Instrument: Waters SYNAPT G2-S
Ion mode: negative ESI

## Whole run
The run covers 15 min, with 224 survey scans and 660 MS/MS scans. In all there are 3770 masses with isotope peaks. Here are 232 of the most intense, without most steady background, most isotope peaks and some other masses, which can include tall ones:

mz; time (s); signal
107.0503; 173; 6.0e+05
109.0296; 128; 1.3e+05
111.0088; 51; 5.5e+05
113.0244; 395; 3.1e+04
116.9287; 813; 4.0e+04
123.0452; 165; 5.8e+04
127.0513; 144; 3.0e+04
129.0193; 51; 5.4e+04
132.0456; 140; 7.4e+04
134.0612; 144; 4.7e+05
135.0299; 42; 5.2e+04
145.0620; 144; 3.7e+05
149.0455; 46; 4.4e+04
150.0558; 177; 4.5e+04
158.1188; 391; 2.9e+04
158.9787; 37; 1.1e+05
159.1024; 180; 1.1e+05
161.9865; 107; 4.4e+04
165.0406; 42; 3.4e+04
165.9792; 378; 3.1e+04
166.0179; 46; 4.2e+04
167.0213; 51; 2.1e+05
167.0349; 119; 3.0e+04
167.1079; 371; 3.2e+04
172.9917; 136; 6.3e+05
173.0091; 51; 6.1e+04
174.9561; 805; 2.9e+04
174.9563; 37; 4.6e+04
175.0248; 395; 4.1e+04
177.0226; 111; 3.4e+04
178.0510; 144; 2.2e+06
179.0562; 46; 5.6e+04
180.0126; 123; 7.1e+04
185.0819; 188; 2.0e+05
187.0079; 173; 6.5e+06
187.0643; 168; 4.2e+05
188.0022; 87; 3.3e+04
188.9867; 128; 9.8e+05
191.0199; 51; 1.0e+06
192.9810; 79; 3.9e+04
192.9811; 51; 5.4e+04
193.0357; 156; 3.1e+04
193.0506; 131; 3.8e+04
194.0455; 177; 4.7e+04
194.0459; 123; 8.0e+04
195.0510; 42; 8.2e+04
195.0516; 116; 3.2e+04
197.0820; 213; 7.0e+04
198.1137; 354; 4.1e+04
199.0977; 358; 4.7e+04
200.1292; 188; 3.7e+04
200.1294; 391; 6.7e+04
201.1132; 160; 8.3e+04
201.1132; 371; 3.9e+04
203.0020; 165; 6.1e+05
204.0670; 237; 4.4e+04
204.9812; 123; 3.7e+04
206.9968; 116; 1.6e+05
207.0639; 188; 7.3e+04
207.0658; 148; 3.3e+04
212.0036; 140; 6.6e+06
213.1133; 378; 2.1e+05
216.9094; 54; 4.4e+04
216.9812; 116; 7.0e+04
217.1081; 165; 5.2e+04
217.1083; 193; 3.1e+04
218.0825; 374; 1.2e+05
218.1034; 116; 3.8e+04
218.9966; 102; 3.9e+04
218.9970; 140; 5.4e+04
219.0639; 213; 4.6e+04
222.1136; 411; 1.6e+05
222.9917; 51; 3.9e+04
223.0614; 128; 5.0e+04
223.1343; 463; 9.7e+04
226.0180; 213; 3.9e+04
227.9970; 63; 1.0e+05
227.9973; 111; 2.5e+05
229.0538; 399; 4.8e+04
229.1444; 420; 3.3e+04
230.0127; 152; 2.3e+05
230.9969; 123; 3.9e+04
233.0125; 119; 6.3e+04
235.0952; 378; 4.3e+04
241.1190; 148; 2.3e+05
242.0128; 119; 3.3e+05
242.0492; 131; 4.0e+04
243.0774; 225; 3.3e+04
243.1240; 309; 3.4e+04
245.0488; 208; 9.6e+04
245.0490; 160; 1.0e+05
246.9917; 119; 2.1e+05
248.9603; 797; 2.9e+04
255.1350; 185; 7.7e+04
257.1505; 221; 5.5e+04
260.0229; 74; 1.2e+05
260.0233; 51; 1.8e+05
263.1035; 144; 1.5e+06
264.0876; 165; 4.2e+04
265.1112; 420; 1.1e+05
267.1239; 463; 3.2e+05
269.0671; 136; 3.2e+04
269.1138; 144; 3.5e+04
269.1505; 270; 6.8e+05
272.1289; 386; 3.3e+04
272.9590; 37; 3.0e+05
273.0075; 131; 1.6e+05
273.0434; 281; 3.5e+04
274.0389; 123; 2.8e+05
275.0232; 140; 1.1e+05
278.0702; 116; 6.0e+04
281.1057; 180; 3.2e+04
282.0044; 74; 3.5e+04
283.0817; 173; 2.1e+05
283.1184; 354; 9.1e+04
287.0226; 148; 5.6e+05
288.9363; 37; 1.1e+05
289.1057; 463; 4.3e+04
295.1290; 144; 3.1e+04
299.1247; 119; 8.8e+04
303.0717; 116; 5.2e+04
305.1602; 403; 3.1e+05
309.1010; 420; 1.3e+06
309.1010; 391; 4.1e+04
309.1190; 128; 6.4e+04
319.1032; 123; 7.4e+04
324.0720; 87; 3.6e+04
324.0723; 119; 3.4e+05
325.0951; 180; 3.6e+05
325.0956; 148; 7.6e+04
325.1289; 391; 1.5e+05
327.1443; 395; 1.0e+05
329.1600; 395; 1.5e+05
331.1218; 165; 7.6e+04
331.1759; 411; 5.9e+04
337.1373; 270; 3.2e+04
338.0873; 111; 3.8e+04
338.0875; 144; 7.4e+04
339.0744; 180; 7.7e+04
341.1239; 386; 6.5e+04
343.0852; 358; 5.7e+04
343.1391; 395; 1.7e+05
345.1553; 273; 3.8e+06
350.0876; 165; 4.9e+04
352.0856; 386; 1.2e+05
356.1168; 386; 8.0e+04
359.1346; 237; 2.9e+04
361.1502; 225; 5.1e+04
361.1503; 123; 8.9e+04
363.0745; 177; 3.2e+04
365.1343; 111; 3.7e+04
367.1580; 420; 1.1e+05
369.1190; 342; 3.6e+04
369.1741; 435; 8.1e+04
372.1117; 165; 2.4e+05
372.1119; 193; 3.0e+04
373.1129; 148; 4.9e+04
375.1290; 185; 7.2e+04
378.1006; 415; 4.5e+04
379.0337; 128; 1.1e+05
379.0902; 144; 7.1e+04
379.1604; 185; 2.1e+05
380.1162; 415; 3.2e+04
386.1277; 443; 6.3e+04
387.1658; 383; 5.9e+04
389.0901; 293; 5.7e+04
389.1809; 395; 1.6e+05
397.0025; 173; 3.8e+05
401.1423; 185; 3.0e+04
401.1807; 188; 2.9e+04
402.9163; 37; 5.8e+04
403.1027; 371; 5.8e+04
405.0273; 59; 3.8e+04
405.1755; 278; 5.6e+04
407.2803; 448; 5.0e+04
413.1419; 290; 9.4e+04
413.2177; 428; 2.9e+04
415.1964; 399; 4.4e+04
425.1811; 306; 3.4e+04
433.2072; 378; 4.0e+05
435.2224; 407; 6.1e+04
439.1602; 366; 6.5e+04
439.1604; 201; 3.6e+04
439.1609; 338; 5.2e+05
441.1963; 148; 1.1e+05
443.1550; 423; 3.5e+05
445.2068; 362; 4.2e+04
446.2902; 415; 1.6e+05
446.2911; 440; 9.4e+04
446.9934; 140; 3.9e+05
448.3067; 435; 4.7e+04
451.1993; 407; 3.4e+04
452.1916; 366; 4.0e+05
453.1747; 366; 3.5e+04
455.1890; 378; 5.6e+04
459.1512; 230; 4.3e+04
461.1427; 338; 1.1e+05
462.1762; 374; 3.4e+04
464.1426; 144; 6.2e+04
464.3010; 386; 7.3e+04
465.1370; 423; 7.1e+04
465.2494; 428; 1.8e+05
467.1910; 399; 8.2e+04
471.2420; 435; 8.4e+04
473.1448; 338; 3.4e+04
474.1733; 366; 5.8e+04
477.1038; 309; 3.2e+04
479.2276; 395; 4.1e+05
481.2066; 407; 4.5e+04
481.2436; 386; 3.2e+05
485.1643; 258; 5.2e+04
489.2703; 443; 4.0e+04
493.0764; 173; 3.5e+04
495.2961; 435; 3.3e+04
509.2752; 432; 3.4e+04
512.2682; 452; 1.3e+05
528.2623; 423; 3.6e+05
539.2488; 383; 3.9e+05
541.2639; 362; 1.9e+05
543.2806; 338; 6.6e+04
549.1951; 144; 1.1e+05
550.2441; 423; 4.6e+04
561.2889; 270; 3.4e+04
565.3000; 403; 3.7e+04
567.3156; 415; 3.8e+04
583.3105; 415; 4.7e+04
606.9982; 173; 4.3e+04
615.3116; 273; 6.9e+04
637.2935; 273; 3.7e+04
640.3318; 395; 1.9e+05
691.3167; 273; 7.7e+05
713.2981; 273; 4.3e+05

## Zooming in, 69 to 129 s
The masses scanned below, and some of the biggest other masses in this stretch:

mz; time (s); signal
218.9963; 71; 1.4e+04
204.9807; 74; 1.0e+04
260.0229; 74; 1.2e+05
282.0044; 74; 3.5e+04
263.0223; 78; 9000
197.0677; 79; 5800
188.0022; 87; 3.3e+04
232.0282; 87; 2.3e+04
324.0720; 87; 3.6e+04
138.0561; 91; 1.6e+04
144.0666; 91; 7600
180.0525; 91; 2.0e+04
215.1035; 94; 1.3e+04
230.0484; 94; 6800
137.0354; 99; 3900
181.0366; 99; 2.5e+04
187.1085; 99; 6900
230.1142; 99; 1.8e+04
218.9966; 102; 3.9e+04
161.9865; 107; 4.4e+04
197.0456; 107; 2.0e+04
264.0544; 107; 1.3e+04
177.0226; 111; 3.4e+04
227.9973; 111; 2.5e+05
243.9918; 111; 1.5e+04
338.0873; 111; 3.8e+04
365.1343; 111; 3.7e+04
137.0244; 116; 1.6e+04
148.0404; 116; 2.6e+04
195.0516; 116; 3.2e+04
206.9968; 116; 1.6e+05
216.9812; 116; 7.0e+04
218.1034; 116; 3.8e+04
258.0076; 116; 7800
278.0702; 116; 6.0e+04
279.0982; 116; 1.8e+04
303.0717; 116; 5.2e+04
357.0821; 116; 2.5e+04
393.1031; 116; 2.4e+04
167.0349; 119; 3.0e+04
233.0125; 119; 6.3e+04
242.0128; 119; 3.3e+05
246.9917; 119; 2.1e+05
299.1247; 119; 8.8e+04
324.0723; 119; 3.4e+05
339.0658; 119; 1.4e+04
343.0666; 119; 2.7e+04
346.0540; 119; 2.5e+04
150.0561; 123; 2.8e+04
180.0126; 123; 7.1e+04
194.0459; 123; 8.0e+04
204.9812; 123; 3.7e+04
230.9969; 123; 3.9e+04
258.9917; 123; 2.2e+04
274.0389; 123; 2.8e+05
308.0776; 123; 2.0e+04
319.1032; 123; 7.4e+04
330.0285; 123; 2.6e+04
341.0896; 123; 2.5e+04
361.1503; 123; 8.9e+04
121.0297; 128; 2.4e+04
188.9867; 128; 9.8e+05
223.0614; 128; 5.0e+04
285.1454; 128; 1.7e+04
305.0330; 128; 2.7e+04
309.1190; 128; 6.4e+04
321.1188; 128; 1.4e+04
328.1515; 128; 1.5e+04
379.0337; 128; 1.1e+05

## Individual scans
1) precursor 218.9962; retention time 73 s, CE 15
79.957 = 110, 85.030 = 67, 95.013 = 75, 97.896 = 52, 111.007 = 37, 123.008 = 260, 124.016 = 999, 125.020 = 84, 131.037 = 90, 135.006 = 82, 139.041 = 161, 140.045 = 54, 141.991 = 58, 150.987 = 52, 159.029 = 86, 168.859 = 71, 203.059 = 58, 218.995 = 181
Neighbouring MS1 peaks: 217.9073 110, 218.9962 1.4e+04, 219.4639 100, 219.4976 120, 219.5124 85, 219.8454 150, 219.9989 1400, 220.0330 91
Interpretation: C7H7O6S-; most likely C7H8O6S as [M-H]-. No structure assigned. Estimated probability 0.95.
Candidates for C7H8O6S [M-H]-, with the chance of each:
Methylpyrogallol sulfate 1, COc1cccc(O)c1OS(=O)(=O)O, p=9%
Methylpyrogallol sulfate 2, COc1cccc(OS(=O)(=O)O)c1O, p=7%
2-methylpyrogallol sulfate, COc1c(O)cccc1OS(=O)(=O)O, p=4%
not listed, p=80%
Fragment ions:
85.030 C4H5O2-
95.013 C5H3O2-
139.041 C7H7O3- loss of SO3
159.029 C6H7O5- loss of COS
218.995 C7H7O6S- precursor

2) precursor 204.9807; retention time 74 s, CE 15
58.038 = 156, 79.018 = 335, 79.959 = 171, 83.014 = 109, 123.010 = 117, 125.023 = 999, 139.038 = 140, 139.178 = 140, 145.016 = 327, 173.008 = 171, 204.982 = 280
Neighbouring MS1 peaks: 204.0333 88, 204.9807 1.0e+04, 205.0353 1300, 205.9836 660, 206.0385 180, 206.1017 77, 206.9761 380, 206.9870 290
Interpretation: Best ion formula, uncertain: C6H5O6S-. Much of the strong signal is not assigned to this ion.

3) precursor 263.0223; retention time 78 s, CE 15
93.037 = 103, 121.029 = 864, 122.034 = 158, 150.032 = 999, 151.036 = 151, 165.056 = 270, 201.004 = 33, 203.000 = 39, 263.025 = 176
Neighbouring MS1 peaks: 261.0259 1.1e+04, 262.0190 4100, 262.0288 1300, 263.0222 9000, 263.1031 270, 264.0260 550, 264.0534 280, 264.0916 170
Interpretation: Best ion formula, uncertain: C9H11O7S-. Estimated probability 0.65.
Candidates for C9H12O7S [M-H]-, with the chance of each:
COc1cc(C(O)CO)ccc1OS(=O)(=O)O, p=46%
not listed, p=54%
Fragment ions:
121.029 C7H5O2-
165.056 C9H9O3- loss of H2O4S
263.025 C9H11O7S- precursor

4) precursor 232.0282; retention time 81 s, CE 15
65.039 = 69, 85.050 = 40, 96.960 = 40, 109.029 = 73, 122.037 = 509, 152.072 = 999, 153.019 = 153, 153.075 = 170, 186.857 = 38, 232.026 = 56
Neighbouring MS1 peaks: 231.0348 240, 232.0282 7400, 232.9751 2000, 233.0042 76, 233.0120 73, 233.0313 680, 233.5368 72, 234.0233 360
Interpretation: C8H10NO5S-; most likely C8H11NO5S as [M-H]-. No structure assigned. Estimated probability 0.97. Class: Organic sulfuric acids and derivatives.
Candidates for C8H11NO5S [M-H]-, with the chance of each:
dopamine 3-O-sulfate, NCCc1ccc(O)c(OS(=O)(=O)O)c1, p=10%
dopamine 4-O-sulfate, NCCc1ccc(OS(=O)(=O)O)c(O)c1, p=9%
not listed, p=81%
Fragment ions:
65.039 C5H5-
109.029 C6H5O2-
152.072 C8H10NO2- loss of SO3
153.019 C7H5O4- loss of CH5NOS
232.026 C8H10NO5S- precursor

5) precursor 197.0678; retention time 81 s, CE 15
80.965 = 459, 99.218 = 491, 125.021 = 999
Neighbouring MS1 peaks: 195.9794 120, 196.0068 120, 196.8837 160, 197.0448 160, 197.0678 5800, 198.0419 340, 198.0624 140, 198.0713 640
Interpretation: Best ion formula, uncertain: C7H9N4O3-. This scan alone may not settle the call. Much of the strong signal is not assigned to this ion.

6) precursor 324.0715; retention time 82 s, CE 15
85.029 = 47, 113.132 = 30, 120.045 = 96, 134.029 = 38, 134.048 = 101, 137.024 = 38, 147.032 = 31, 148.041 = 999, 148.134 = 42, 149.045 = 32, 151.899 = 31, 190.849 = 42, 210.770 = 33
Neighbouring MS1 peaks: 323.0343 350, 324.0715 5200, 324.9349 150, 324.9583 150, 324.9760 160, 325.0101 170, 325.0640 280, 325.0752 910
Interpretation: Best ion formula, uncertain: C14H14NO8-. Estimated probability 0.74.
Fragment ions:
85.029 C4H5O2-
120.045 C7H6NO-
148.041 C8H6NO2-

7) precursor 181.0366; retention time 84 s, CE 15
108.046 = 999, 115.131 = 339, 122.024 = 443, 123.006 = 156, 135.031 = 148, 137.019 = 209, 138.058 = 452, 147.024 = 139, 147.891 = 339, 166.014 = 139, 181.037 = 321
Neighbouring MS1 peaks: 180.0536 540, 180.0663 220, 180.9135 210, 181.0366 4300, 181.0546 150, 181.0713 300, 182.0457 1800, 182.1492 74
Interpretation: Best ion formula, uncertain: C6H5N4O3-. Much of the strong signal is not assigned to this ion.

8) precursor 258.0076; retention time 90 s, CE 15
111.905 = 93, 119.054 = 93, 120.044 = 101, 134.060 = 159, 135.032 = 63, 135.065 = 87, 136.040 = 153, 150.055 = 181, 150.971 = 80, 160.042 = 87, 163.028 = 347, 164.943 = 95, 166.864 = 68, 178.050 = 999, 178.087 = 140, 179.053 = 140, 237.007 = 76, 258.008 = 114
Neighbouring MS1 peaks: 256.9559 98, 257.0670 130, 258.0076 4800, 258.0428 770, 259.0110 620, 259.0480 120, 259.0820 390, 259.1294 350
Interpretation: Best ion formula, uncertain: C9H8NO6S-. Estimated probability 0.81.
Fragment ions:
120.044 C7H6NO-
134.060 C8H8NO-
136.040 C7H6NO2-
150.055 C8H8NO2-
150.971 C3H3O5S-
160.042 C9H6NO2- loss of H2O4S
178.050 C9H8NO3- loss of SO3
258.008 C9H8NO6S- precursor

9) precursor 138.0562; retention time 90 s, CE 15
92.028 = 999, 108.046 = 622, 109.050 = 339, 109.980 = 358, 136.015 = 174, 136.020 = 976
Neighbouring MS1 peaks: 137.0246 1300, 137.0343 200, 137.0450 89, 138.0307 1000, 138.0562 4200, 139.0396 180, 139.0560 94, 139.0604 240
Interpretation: Best ion formula, uncertain: C7H8NO2-. Much of the strong signal is not assigned to this ion.

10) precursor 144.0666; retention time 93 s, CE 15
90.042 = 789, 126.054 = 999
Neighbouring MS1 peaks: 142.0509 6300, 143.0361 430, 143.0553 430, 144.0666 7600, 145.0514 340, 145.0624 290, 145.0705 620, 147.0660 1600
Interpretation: Ion formula C6H10NO3-; adduct and structure open. This scan alone may not settle the call.

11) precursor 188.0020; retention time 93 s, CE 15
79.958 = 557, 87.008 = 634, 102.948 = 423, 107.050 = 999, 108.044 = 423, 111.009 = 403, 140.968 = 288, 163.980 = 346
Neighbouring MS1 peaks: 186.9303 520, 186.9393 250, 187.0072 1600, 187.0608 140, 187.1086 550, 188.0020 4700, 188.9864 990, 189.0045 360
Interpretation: Ion formula C6H6NO4S-; adduct and structure open. This scan alone may not settle the call. Much of the strong signal is not assigned to this ion.

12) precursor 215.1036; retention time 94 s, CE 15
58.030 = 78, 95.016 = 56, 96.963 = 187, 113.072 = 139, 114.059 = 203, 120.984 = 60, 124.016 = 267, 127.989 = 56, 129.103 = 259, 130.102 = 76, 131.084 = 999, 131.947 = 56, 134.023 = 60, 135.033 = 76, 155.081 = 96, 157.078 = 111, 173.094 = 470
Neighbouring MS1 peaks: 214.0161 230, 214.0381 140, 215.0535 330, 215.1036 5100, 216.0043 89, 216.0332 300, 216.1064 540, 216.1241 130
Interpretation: Best ion formula, uncertain: C9H15N2O4-. This scan alone may not settle the call. Much of the strong signal is not assigned to this ion.

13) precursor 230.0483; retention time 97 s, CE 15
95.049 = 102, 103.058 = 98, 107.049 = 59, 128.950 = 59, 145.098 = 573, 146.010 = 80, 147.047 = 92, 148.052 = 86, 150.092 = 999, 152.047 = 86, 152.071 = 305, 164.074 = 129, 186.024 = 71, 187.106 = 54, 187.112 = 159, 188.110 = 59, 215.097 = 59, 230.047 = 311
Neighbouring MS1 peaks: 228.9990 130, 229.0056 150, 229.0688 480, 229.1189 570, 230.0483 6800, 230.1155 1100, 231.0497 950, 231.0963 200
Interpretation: C9H12NO4S-; most likely C9H13NO4S as [M-H]-. No structure assigned. Estimated probability 0.82. Class: Organic sulfuric acids and derivatives. This scan alone may not settle the call.
Candidates for C9H13NO4S [M-H]-, with the chance of each:
CN(C)Cc1cccc(OS(=O)(=O)O)c1 (in silico), p=10%
not listed, p=90%
Fragment ions:
95.049 C6H7O-
107.049 C7H7O-
150.092 C9H12NO- loss of SO3
152.071 C8H10NO2- loss of CH2O2S
186.024 C7H8NO3S- loss of C2H4O
230.047 C9H12NO4S- precursor

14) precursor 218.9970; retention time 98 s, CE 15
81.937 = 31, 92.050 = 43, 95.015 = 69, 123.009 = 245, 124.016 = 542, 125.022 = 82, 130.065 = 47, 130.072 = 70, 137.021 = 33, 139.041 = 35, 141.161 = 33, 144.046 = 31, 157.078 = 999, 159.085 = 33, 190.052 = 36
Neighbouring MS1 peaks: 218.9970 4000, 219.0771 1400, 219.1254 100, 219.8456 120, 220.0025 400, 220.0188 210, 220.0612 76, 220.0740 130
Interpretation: Ion formula C7H7O6S-; adduct and structure open. This scan alone may not settle the call. Much of the strong signal is not assigned to this ion.

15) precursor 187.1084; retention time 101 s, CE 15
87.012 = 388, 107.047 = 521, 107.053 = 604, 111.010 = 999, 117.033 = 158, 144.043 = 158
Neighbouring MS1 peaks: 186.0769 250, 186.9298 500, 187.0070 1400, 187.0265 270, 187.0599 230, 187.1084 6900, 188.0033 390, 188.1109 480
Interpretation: Best ion formula, uncertain: C8H15N2O3-. Much of the strong signal is not assigned to this ion.

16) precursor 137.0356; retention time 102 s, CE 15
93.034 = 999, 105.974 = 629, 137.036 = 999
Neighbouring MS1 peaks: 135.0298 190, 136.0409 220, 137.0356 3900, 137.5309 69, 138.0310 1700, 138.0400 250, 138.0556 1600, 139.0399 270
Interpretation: Best ion formula, uncertain: C6H5N2O2-. This scan alone may not settle the call.

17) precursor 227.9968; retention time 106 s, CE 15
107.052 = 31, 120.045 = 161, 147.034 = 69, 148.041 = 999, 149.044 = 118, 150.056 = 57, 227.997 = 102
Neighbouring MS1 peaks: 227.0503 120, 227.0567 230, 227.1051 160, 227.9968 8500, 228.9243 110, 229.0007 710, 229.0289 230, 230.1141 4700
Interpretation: C8H6NO5S-; most likely C8H7NO5S as [M-H]-. No structure assigned. Estimated probability 0.99.
Candidates for C8H7NO5S [M-H]-, with the chance of each:
(2-oxo-1,3-dihydroindol-5-yl) hydrogen sulfate, O=C1Cc2cc(OS(=O)(=O)O)ccc2N1, p=22%
(5-hydroxy-1H-indol-6-yl) hydrogen sulfate, O=S(=O)(O)Oc1cc2[nH]ccc2cc1O, p=7%
O=C1Cc2ccc(OS(=O)(=O)O)cc2N1 (in silico), p=4%
not listed, p=67%
Fragment ions:
120.045 C7H6NO-
148.041 C8H6NO2- loss of SO3
227.997 C8H6NO5S- precursor

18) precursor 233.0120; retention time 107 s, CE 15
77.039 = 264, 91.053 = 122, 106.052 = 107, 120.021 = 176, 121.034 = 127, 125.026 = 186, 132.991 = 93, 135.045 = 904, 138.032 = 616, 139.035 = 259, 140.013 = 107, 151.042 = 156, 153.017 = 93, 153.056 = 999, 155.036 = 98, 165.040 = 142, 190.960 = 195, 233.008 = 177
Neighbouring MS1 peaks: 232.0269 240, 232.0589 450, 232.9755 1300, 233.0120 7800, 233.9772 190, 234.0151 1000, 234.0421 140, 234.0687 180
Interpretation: Ion formula C8H9O6S-; adduct and structure open. Estimated probability 0.98. Class: Organic sulfuric acids and derivatives.
Fragment ions:
77.039 C6H5-
135.045 C8H7O2- loss of H2O4S
153.056 C8H9O3- loss of SO3
155.036 C7H7O4- loss of CH2O2S

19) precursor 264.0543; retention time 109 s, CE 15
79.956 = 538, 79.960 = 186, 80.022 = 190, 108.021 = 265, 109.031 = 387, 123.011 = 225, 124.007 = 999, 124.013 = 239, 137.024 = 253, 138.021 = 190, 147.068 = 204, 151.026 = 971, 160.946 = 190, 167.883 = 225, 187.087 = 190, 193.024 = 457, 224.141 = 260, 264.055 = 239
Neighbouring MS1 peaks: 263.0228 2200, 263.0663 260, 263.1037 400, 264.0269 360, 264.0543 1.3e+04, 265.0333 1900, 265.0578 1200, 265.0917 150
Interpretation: Best ion formula, uncertain: C9H14NO6S-. The call may need more than this one scan. Estimated probability 0.77.
Fragment ions:
109.031 C6H5O2-
123.011 C3H7O3S-
124.007 C2H6NO3S-
137.024 C7H5O3-
138.021 C6H4NO3-
151.026 C4H7O6-
264.055 C9H14NO6S- precursor

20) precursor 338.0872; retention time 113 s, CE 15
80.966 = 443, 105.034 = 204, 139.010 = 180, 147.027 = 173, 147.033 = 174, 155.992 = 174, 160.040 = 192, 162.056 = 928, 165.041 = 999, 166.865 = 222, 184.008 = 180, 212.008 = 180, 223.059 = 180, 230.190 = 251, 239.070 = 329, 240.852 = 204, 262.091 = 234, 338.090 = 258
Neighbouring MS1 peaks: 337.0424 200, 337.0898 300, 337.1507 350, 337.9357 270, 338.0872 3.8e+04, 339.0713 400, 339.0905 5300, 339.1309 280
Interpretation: Best ion formula, uncertain: C15H16NO8-. This scan alone may not settle the call.

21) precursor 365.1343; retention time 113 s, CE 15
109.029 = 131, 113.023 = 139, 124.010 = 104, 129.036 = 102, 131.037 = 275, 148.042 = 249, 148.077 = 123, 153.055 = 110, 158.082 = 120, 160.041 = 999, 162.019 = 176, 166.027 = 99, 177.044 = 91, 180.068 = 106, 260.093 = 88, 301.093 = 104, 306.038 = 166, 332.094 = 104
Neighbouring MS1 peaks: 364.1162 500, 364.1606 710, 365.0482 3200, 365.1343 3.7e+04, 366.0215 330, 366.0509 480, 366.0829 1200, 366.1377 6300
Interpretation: [M-H]- of C17H22N2O7; a weak lead is Tryptophan 2-C-mannoside, NC(Cc1c(C2OC(CO)C(O)C(O)C2O)[nH]c2ccccc12)C(=O)O or something close to it. This scan alone may not settle the call. Estimated probability 0.63.
Candidates for C17H22N2O7 [M-H]-, with the chance of each:
Tryptophan 2-C-mannoside, NC(Cc1c(C2OC(CO)C(O)C(O)C2O)[nH]c2ccccc12)C(=O)O, p=35%
O=C(O)C1Cc2c([nH]c3ccccc23)C(C(O)C(O)C(O)C(O)CO)N1, p=12%
not listed, p=53%
Fragment ions:
109.029 C6H5O2-
129.036 C9H5O-
148.042 C8H6NO2-
148.077 C9H10NO-
153.055 C8H9O3-
158.082 C7H12NO3-
160.041 C9H6NO2-
260.093 C14H14NO4-

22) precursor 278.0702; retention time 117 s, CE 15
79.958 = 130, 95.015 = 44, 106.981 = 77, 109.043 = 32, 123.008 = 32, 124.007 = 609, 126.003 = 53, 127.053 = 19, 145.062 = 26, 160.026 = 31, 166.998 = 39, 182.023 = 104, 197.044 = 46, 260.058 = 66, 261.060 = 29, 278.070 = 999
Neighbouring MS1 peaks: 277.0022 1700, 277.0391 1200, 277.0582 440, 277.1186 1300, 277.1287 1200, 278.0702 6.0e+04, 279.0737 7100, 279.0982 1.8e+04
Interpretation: C10H16NO6S-; most likely C10H17NO6S as [M-H]-. No structure assigned. Estimated probability 0.89.
Fragment ions:
106.981 C2H3O3S-
124.007 C2H6NO3S-
126.003 C5H4NOS-
160.026 C5H6NO5-
197.044 C9H9O5-
260.058 C10H14NO5S- loss of H2O
278.070 C10H16NO6S- precursor

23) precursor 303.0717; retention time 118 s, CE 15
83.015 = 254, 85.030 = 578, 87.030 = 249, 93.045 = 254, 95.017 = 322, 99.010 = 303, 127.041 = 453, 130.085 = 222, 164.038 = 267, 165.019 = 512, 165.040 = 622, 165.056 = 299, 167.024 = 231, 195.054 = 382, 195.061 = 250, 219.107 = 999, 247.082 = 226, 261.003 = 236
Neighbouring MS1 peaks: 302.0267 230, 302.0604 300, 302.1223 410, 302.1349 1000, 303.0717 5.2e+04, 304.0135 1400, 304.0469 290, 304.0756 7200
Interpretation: Best ion formula, uncertain: C12H15O9-. This scan alone may not settle the call. Much of the strong signal is not assigned to this ion.

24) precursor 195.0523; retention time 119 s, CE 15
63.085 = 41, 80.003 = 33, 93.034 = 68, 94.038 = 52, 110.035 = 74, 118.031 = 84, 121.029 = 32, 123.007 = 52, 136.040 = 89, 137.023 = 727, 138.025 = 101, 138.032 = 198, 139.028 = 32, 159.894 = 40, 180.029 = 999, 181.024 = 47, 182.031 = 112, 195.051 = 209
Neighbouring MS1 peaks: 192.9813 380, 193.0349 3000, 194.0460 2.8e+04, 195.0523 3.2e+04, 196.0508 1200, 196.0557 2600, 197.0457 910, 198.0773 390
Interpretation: Ion formula C7H7N4O3-; adduct and structure open. Estimated probability 0.99.
Fragment ions:
110.035 C4H4N3O- loss of C3H3NO2
195.051 C7H7N4O3- precursor

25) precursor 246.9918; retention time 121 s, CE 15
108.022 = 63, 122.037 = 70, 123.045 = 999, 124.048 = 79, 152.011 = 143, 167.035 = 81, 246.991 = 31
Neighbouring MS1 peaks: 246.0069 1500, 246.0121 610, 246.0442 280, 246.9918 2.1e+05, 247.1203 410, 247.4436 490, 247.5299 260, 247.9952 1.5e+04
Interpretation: C8H7O7S-; most likely C8H8O7S as [M-H]-. No structure assigned. Estimated probability 0.97.
Candidates for C8H8O7S [M-H]-, with the chance of each:
2-[4-hydroxy-3-(sulfooxy)phenyl]acetic acid, O=C(O)Cc1ccc(O)c(OS(=O)(=O)O)c1, p=12%
Sulfonyloxydihydroxyphenylacetic acid, O=C(O)Cc1ccc(OS(=O)(=O)O)c(O)c1, p=9%
not listed, p=79%
Fragment ions:
123.045 C7H7O2-
167.035 C8H7O4- loss of SO3
246.991 C8H7O7S- precursor

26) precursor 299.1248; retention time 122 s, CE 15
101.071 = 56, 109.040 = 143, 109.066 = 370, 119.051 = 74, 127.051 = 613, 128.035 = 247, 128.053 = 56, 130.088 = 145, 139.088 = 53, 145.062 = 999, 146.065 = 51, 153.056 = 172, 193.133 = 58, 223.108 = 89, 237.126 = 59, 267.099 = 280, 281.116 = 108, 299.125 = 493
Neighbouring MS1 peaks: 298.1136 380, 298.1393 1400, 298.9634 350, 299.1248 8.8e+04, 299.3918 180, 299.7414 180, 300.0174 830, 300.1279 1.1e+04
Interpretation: C13H19N2O6-; most likely C13H20N2O6 as [M-H]-. No structure assigned. Estimated probability 0.93.
Fragment ions:
101.071 C4H9N2O-
109.040 C5H5N2O-
109.066 C7H9O-
119.051 C8H7O-
127.051 C5H7N2O2-
128.035 C5H6NO3-
130.088 C6H12NO2-
139.088 C7H11N2O-
145.062 C5H9N2O3-
153.056 C8H9O3-
223.108 C11H15N2O3- loss of C2H4O3
237.126 C12H17N2O3- loss of CH2O3
267.099 C12H15N2O5- loss of CH4O
281.116 C13H17N2O5- loss of H2O
299.125 C13H19N2O6- precursor

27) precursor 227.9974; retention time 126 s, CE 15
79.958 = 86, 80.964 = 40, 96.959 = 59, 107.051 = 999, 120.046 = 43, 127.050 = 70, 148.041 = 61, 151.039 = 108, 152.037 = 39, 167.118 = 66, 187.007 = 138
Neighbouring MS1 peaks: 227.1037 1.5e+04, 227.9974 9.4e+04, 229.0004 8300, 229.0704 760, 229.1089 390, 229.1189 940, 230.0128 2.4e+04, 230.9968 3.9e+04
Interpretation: Best ion formula, uncertain: C8H6NO5S-. Much of the strong signal is not assigned to this ion.

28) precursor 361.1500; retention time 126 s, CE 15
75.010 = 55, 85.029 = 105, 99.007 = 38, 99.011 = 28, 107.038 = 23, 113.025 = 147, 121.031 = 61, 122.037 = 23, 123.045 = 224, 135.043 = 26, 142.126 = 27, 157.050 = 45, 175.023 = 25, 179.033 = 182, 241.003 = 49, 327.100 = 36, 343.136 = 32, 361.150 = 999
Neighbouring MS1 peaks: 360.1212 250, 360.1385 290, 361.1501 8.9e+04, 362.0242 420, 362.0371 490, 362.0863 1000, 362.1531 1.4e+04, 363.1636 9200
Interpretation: Best ion formula, uncertain: C16H25O9-. Estimated probability 0.57.
Fragment ions:
75.010 C2H3O3-
85.029 C4H5O2-
113.025 C5H5O3-
121.031 C7H5O2-
123.045 C7H7O2-
157.050 C7H9O4-
361.150 C16H25O9- precursor

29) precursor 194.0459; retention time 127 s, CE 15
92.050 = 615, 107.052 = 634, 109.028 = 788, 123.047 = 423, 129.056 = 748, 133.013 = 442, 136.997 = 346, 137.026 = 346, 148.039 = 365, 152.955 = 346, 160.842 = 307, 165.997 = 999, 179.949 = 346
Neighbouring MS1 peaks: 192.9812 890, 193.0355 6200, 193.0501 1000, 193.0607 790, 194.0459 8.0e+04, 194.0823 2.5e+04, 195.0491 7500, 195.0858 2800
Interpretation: Ion formula C9H8NO4-; adduct and structure open. This scan alone may not settle the call. Much of the strong signal is not assigned to this ion.

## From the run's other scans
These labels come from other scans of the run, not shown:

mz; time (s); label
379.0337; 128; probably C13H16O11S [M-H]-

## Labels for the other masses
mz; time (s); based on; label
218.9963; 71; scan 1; probably C7H8O6S [M-H]-
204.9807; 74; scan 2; tentatively C6H5O6S- (the spectrum may be mixed)
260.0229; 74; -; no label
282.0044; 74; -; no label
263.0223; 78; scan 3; tentatively C9H11O7S-
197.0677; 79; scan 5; tentatively C7H9N4O3- (the spectrum may be mixed)
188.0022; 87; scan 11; probably C6H6NO4S- (the spectrum may be mixed)
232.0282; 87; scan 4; probably C8H11NO5S [M-H]-
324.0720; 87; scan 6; tentatively C14H14NO8-
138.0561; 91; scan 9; tentatively C7H8NO2- (the spectrum may be mixed)
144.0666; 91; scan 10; probably C6H10NO3-
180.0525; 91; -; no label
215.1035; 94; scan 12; tentatively C9H15N2O4- (the spectrum may be mixed)
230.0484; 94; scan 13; probably C9H13NO4S [M-H]-
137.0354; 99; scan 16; tentatively C6H5N2O2-
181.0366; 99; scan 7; tentatively C6H5N4O3- (the spectrum may be mixed)
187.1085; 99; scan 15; tentatively C8H15N2O3- (the spectrum may be mixed)
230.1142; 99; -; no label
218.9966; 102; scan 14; probably C7H7O6S- (the spectrum may be mixed)
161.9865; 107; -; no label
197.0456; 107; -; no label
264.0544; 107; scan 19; tentatively C9H14NO6S-
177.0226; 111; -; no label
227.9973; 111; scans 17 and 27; probably C8H7NO5S [M-H]-
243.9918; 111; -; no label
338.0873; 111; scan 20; tentatively C15H16NO8-
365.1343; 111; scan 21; tentatively Tryptophan 2-C-mannoside or an isomer, C17H22N2O7 [M-H]-
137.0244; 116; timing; probably an in-source fragment of the molecule that gives 195.0516 (C7H7N4O3-)
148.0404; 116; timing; probably an in-source fragment of the molecule that gives 227.9973 (C8H7NO5S)
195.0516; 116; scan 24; C7H7N4O3-
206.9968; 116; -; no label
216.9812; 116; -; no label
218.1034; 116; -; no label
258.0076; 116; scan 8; tentatively C9H8NO6S-
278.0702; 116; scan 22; probably C10H17NO6S [M-H]-
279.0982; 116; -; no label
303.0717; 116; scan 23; tentatively C12H15O9- (the spectrum may be mixed)
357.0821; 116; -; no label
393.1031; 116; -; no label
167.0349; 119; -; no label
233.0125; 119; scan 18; C8H9O6S-
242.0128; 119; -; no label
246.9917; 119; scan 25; probably C8H8O7S [M-H]-
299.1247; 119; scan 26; probably C13H20N2O6 [M-H]-
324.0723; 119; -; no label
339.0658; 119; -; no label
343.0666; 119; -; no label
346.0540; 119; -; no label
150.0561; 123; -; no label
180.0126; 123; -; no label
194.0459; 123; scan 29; probably C9H8NO4- (the spectrum may be mixed)
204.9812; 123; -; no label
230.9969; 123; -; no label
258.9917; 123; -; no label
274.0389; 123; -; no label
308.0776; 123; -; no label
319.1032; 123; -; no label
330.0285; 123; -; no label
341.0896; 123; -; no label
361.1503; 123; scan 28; tentatively C16H25O9-
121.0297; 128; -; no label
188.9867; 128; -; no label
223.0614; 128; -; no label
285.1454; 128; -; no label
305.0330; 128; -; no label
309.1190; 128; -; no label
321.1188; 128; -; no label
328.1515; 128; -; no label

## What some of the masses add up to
- At 111 s, 2 masses probably come from one molecule, C8H7NO5S: 227.9973 [M-H]- and 148.0404 fragment.